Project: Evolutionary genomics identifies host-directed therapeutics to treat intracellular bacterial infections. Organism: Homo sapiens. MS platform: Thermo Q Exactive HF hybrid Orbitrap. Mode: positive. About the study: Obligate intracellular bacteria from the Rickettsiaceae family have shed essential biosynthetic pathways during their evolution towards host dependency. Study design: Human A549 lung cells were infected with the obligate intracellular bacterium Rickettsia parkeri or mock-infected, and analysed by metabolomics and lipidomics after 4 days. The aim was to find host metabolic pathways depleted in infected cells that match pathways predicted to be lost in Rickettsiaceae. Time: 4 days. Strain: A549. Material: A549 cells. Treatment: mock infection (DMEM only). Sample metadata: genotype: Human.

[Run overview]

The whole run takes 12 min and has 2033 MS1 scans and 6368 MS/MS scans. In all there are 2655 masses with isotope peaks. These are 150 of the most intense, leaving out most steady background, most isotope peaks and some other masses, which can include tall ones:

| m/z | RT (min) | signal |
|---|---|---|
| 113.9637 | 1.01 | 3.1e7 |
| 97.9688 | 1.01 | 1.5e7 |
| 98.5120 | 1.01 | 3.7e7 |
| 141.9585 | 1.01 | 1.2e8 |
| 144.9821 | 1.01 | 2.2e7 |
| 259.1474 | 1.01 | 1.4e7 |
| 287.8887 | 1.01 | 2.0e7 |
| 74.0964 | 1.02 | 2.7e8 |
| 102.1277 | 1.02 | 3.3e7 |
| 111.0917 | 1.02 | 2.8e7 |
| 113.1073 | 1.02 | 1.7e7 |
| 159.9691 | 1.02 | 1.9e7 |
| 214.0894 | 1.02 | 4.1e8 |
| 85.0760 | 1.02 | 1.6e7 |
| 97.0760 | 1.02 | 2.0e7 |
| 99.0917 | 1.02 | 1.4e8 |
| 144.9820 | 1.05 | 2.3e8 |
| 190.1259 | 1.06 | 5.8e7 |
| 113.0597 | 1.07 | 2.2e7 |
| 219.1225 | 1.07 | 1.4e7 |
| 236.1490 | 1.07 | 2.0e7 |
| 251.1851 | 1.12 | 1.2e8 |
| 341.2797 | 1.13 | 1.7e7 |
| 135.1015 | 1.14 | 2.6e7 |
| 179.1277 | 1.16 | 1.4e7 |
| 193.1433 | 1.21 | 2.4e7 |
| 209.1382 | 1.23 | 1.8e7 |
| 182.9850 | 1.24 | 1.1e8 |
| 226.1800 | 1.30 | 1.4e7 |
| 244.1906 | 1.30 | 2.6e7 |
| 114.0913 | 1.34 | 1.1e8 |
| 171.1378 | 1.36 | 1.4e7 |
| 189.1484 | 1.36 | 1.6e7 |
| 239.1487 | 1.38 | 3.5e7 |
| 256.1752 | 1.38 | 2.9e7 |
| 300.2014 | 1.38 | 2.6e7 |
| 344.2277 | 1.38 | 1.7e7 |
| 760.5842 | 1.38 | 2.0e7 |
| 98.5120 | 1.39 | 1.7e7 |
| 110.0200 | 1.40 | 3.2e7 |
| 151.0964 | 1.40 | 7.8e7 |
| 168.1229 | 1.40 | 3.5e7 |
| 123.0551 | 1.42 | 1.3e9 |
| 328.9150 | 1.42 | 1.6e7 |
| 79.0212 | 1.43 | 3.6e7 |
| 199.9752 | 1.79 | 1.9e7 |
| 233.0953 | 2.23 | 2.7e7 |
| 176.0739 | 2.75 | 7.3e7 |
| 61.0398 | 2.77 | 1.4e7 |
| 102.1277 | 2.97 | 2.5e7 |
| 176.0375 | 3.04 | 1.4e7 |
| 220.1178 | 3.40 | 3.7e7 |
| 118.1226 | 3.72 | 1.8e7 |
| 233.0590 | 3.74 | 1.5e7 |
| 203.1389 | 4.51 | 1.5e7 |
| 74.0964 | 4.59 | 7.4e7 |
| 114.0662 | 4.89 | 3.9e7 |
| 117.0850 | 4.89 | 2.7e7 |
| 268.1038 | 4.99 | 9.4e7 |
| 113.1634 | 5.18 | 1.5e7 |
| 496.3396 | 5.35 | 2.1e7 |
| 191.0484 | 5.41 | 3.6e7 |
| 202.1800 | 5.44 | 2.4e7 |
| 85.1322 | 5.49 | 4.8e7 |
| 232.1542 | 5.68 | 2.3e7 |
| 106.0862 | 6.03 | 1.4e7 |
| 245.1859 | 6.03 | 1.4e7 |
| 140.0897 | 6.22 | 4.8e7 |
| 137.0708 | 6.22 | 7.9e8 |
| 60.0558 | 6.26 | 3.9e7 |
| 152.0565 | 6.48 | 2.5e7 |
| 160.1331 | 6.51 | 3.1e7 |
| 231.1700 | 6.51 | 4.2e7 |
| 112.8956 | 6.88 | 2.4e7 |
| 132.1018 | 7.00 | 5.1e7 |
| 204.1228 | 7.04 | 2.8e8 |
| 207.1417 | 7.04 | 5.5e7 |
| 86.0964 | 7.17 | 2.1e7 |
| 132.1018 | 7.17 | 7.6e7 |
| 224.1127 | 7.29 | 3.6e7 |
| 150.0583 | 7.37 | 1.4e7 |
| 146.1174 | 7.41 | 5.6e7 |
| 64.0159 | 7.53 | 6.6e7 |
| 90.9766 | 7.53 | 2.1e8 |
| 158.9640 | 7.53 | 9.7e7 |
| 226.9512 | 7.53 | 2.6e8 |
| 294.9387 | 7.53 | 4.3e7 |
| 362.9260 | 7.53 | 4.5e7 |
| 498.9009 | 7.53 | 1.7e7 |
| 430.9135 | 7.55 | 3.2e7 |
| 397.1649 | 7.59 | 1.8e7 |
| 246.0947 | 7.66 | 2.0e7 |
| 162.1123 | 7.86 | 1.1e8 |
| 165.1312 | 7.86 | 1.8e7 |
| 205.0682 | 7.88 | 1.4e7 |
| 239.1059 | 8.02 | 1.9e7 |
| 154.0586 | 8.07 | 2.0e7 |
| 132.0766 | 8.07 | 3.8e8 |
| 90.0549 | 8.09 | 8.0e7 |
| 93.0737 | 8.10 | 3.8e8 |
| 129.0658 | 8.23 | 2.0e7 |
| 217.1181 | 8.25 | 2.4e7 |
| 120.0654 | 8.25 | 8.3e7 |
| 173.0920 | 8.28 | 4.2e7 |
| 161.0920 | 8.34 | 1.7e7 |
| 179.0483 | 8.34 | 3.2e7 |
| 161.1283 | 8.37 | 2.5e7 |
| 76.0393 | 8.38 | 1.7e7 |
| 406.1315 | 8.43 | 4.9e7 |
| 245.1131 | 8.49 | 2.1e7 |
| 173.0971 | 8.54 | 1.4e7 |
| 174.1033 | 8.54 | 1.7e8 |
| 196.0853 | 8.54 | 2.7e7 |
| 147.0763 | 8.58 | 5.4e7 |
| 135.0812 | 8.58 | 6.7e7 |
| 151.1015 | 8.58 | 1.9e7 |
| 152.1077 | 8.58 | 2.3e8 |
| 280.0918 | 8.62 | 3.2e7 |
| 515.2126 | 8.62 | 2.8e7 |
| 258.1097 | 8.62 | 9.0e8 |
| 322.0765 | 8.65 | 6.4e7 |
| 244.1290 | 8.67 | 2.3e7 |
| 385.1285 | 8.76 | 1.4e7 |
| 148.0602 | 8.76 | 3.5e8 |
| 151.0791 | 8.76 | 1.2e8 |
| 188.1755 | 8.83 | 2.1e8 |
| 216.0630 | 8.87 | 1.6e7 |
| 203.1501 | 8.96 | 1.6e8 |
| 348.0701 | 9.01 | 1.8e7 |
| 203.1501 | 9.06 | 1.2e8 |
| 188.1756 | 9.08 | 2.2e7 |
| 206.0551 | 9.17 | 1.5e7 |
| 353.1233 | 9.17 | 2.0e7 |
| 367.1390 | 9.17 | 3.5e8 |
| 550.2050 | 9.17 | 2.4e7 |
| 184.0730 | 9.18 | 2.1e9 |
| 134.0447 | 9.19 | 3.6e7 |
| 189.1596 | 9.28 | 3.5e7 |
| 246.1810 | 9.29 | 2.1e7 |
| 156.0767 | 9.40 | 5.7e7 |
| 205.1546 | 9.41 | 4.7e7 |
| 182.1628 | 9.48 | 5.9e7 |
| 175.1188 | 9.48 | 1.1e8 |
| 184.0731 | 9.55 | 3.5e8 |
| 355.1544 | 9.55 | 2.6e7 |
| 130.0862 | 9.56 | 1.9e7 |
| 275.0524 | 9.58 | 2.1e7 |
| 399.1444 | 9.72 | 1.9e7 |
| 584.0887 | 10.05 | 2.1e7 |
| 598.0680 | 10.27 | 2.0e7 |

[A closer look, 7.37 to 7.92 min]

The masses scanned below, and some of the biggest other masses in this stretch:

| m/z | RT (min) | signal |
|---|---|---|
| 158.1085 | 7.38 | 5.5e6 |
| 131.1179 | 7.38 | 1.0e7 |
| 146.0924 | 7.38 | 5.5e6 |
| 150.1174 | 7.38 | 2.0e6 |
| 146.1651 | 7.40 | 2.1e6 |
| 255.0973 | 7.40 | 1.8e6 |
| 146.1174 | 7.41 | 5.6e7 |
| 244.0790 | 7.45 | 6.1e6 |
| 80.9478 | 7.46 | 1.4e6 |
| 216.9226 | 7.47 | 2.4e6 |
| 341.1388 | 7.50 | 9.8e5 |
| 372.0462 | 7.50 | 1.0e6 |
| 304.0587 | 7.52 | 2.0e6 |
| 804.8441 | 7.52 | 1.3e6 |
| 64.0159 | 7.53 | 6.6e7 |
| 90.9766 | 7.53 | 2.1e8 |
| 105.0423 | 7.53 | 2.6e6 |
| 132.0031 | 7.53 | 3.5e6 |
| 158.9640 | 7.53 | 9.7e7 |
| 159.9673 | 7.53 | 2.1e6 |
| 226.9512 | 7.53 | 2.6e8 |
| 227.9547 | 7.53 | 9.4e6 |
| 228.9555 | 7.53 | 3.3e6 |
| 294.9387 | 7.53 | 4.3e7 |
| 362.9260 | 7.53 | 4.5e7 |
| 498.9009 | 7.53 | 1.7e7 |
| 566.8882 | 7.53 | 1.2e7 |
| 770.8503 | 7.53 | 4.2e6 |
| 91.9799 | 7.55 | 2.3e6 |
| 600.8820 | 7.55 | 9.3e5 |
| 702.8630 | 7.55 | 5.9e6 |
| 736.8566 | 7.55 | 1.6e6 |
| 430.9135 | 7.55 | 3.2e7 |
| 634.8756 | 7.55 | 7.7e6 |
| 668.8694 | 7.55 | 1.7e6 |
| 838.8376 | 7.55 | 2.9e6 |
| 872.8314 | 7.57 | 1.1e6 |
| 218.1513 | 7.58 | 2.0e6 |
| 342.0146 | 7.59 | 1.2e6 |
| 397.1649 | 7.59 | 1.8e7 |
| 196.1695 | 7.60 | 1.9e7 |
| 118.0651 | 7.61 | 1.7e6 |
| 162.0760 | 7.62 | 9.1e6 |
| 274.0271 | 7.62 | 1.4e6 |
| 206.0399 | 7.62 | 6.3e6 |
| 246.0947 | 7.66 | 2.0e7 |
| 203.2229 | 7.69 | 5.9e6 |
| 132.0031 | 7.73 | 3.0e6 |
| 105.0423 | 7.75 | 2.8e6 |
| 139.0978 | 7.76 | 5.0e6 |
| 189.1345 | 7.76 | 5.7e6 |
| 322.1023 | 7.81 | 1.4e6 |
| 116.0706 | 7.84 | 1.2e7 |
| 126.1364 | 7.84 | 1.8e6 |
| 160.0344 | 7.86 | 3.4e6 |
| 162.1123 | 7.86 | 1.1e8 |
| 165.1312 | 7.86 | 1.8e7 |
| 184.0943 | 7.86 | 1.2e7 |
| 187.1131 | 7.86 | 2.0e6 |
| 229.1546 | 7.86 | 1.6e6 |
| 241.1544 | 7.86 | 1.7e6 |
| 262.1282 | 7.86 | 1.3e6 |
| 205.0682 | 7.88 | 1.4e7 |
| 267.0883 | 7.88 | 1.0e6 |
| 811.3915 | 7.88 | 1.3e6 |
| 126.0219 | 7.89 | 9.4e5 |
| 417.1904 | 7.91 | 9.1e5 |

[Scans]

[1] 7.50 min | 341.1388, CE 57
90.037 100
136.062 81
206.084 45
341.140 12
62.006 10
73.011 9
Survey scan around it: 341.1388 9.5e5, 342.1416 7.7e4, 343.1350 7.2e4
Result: [M+H]+ of C13H20N6O3S; best candidate, uncertain: S-Adenosyl-3-thiopropylamine, NCCCSCC1OC(n2cnc3c(N)ncnc32)C(O)C1O.
Peak assignments: 62.006 = CH4NS+ | 73.011 = C3H5S+ | 90.037 = C3H8NS+ | 136.062 = C5H6N5+ | 206.084 = C8H16NO3S+ | 341.140 = precursor
Ranked candidates for C13H20N6O3S [M+H]+: S-Adenosyl-3-thiopropylamine, NCCCSCC1OC(n2cnc3c(N)ncnc32)C(O)C1O: 0.64 | not listed: 0.36

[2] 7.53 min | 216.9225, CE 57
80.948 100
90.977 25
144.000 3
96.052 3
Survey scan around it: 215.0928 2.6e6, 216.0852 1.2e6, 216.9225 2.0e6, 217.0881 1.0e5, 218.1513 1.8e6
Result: Reads as salt cluster ion (C2H2O4ClNa4+).

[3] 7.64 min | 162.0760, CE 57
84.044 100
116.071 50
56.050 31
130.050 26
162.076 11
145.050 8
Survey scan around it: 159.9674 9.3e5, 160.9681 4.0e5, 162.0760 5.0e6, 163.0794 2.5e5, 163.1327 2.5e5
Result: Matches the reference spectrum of Glutamic acid gamma methyl ester. Formula C6H11NO4, ion [M+H]+, structure COC(=O)CCC(N)C(=O)O.
Peak assignments: 56.050 = C3H6N+ | 84.044 = C4H6NO+ (C2H6O3 lost) | 116.071 = C5H10NO2+ (CH2O2 lost) | 130.050 = C5H8NO3+ (CH4O lost) | 145.050 = C6H9O4+ (NH3 lost) | 162.076 = precursor

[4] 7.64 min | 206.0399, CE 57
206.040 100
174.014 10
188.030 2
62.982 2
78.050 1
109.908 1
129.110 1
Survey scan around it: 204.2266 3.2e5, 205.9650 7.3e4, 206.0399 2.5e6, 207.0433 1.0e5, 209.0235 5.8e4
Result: Appears at about the same time as scan 3, and together they fit one molecule, C6H11NO4, as [M+H]+ there and [M+2Na-H]+ here. Going by this scan only: Precursor loses H2O to 188.030, CH4O to 174.014. Ranked ion formulas (unconfirmed): C7H13NO2PS+, score 0.18. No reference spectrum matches.

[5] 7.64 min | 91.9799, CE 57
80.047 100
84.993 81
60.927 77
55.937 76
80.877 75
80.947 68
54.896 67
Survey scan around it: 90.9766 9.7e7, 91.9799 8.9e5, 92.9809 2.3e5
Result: Likely inorganic or metal-containing ion.

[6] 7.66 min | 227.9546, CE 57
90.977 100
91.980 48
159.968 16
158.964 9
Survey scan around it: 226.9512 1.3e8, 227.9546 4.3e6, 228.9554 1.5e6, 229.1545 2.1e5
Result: Likely inorganic or metal-containing ion.

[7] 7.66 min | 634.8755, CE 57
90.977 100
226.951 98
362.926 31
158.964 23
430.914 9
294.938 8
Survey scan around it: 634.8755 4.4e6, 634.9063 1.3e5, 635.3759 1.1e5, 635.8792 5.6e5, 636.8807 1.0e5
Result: Likely salt cluster ion.

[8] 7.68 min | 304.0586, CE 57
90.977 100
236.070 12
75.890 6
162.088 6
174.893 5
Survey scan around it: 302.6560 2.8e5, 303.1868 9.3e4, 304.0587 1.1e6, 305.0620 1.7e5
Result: Likely inorganic or metal-containing ion.

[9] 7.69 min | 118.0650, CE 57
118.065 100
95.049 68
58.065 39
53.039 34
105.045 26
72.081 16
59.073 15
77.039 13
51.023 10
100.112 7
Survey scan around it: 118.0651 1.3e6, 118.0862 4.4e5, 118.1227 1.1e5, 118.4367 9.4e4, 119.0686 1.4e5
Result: Composition C8H8N+; not identified further.

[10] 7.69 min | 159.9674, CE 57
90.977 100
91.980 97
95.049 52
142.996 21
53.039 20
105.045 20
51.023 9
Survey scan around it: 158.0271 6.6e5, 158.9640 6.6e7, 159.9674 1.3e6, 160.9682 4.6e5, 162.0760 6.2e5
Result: No confident formula. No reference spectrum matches.

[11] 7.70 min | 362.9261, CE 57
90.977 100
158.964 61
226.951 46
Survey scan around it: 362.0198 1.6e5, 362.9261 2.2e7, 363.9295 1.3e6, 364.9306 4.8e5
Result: Likely salt cluster ion.

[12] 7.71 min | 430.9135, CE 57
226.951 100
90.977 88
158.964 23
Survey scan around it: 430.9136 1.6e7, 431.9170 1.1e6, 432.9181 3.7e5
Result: Likely salt cluster ion.

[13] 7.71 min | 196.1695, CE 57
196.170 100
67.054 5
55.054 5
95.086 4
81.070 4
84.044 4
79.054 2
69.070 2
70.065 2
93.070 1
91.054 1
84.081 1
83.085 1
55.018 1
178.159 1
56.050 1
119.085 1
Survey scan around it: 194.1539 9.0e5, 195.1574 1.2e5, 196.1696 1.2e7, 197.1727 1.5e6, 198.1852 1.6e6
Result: C12H22NO+; most likely C12H21NO as [M+H]+. No structure assigned.
Peak assignments: 55.018 = C3H3O+ | 55.054 = C4H7+ | 56.050 = C3H6N+ | 67.054 = C5H7+ | 69.070 = C5H9+ | 70.065 = C4H8N+ | 79.054 = C6H7+ | 81.070 = C6H9+ | 83.085 = C6H11+ | 84.044 = C4H6NO+ | 84.081 = C5H10N+ | 91.054 = C7H7+ | 93.070 = C7H9+ | 95.086 = C7H11+ | 119.085 = C9H11+ | 178.159 = C12H20N+ (H2O lost) | 196.170 = precursor
Ranked candidates for C12H21NO [M+H]+: 5-[(E)-oct-1-enyl]pyrrolidin-2-one, CCCCCCC=CC1CCC(=O)N1: 0.17 | not listed: 0.83

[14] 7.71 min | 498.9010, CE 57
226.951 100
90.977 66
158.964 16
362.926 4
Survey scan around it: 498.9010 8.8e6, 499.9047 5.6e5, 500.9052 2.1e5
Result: Likely salt cluster ion.

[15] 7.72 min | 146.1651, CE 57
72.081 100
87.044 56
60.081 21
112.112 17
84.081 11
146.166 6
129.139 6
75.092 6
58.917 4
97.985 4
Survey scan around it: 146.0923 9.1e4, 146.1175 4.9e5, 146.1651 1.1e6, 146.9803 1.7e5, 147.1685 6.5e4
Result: Likely spermidine, NCCCCNCCCN (C7H19N3, [M+H]+).
Peak assignments: 60.081 = C3H10N+ (C4H10N2 lost) | 72.081 = C4H10N+ (piece *CCCCN) | 75.092 = C3H11N2+ (C4H9N lost) | 129.139 = C7H17N2+ (NH3 lost) | 146.166 = precursor
Ranked candidates for C7H19N3 [M+H]+: spermidine, NCCCCNCCCN: 0.88 | not listed: 0.12

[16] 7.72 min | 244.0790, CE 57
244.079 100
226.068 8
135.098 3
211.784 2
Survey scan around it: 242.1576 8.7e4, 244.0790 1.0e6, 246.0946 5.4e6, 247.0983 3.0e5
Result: Best ion formula, uncertain: C8H15NNaO6+. A better scan would help confirm this.
Peak assignments: 226.068 = C8H13NNaO5+ (H2O lost) | 244.079 = precursor

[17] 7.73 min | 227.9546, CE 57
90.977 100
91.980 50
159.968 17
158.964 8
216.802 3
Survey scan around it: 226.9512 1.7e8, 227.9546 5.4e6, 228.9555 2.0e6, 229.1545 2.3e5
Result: Likely inorganic or metal-containing ion.

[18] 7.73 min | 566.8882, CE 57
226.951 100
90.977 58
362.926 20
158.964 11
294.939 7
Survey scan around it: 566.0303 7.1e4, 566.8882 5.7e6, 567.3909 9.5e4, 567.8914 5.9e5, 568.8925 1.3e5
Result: Likely salt cluster ion.

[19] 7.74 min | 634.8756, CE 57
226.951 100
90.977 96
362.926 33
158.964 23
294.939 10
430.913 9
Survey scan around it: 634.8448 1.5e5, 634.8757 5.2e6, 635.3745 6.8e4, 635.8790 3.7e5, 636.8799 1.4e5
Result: Likely salt cluster ion.

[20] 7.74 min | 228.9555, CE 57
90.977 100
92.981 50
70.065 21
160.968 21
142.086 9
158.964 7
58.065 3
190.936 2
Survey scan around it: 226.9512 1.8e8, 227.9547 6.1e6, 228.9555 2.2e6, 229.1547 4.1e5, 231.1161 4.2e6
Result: Likely inorganic or metal-containing ion.

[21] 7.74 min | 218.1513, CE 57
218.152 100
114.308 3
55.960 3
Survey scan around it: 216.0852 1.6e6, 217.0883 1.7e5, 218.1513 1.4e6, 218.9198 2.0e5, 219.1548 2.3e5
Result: Composition C12H21NNaO+; not identified further. Another ion of the same compound would help confirm this.

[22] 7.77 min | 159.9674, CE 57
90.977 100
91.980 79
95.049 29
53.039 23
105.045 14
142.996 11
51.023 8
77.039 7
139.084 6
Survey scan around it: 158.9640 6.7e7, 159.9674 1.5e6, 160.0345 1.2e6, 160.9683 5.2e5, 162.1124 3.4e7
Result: No confident formula. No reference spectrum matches.

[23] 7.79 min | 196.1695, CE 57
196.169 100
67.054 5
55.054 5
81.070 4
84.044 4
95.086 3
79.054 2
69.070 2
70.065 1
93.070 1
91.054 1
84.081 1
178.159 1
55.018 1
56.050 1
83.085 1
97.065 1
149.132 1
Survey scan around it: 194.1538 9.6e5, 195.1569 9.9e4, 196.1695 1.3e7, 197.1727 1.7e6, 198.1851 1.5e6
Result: C12H22NO+; most likely C12H21NO as [M+H]+. No structure assigned.
Peak assignments: 55.018 = C3H3O+ | 55.054 = C4H7+ | 56.050 = C3H6N+ | 67.054 = C5H7+ | 69.070 = C5H9+ | 70.065 = C4H8N+ | 79.054 = C6H7+ | 81.070 = C6H9+ | 83.085 = C6H11+ | 84.044 = C4H6NO+ | 84.081 = C5H10N+ | 91.054 = C7H7+ | 93.070 = C7H9+ | 95.086 = C7H11+ | 97.065 = C6H9O+ (C6H13N lost) | 149.132 = C11H17+ (CH5NO lost) | 178.159 = C12H20N+ (H2O lost) | 196.169 = precursor
Ranked candidates for C12H21NO [M+H]+: 5-[(E)-oct-1-enyl]pyrrolidin-2-one, CCCCCCC=CC1CCC(=O)N1: 0.16 | not listed: 0.84

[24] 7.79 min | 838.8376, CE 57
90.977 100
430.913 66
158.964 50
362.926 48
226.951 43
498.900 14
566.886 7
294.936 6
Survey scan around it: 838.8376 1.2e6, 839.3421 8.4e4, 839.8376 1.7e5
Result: Likely salt cluster ion.

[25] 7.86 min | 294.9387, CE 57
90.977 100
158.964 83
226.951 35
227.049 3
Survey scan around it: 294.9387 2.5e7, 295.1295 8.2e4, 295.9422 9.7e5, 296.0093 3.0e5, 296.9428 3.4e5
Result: Likely salt cluster ion.

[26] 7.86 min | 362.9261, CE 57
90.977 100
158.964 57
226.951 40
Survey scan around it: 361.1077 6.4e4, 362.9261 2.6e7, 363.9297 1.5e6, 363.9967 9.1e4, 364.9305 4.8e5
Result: Likely salt cluster ion.

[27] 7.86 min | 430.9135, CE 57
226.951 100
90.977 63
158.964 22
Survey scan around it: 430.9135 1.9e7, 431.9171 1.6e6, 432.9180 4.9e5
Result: Likely salt cluster ion.

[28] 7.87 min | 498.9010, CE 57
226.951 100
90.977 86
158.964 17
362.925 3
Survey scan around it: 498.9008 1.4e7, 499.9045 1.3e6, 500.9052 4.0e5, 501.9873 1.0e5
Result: Likely salt cluster ion.

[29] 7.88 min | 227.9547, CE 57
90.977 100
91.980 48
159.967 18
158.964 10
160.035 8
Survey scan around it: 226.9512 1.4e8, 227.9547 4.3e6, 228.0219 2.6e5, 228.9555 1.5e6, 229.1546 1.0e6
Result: Likely inorganic or metal-containing ion.

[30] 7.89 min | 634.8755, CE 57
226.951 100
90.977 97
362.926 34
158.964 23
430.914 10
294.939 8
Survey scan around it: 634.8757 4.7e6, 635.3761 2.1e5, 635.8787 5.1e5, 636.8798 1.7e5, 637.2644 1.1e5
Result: Likely salt cluster ion.

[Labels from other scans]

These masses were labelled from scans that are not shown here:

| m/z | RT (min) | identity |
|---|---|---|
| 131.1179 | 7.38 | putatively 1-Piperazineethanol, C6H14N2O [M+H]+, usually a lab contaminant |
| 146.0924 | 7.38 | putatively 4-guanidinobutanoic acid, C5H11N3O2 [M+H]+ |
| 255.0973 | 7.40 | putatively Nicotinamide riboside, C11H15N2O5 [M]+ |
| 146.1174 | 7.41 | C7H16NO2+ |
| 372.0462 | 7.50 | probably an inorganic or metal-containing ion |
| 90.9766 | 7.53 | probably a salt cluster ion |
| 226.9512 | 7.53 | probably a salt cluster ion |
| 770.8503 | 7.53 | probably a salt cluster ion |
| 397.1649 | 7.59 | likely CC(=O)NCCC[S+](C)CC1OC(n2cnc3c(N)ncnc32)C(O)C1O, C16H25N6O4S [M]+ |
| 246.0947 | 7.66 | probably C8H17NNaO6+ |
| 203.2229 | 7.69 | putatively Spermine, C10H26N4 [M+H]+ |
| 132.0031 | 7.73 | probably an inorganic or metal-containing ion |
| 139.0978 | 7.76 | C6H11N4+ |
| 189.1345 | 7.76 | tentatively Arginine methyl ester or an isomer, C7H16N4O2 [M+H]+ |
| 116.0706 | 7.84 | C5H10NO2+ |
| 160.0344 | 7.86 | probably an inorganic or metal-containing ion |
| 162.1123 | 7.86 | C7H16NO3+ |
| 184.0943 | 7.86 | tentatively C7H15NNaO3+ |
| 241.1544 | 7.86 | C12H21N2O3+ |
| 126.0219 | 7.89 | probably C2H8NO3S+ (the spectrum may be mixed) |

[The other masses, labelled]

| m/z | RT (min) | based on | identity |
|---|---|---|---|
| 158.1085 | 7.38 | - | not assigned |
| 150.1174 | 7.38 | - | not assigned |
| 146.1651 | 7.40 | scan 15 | likely spermidine, C7H19N3 [M+H]+ |
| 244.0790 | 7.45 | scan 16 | tentatively C8H15NNaO6+ |
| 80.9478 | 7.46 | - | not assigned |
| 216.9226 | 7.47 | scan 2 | probably a salt cluster ion |
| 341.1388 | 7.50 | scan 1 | tentatively S-Adenosyl-3-thiopropylamine, C13H20N6O3S [M+H]+ |
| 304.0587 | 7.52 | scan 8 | probably an inorganic or metal-containing ion |
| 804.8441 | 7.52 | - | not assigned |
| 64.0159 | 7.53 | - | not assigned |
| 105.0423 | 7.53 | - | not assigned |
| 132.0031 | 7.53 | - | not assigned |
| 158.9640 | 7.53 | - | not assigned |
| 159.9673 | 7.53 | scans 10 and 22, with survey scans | probably an isotope peak of 158.9640 |
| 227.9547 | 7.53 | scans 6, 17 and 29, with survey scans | probably an isotope peak of 226.9512 |
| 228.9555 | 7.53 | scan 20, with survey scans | probably an isotope peak of 226.9512 |
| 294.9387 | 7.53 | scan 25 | probably a salt cluster ion |
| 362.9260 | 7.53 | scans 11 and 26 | probably a salt cluster ion |
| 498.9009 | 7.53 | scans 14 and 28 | probably a salt cluster ion |
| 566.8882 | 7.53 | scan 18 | probably a salt cluster ion |
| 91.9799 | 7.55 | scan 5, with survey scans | probably an isotope peak of 90.9766 |
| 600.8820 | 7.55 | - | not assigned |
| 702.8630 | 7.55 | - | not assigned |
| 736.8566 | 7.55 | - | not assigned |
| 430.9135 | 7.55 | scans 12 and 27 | probably a salt cluster ion |
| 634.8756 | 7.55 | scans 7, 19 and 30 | probably a salt cluster ion |
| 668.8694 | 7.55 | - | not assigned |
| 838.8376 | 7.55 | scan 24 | probably a salt cluster ion |
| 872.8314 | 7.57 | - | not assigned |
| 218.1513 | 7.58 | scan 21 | probably C12H21NNaO+ |
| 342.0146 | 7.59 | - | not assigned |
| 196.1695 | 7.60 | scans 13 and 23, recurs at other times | probably C12H21NO [M+H]+ (perhaps background, or a peak's tail) |
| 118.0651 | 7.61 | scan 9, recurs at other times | probably C8H8N+ (perhaps background, or a peak's tail) |
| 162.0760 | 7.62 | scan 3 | putatively Glutamic acid gamma methyl ester, C6H11NO4 [M+H]+ |
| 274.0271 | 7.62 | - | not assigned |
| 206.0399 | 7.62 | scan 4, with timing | probably [M+2Na-H]+ of the molecule that gives 162.0760 (putatively Glutamic acid gamma methyl ester) |
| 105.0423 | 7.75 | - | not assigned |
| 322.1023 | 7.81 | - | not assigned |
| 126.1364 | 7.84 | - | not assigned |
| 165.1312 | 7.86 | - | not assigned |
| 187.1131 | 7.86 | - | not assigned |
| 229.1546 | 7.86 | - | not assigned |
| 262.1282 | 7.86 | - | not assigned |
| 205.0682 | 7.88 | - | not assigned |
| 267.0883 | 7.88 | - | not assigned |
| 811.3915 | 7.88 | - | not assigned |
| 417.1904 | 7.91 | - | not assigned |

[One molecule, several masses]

- At 7.62 min, 2 masses probably come from one molecule, putatively Glutamic acid gamma methyl ester (C6H11NO4): 162.0760 [M+H]+ and 206.0399 [M+2Na-H]+.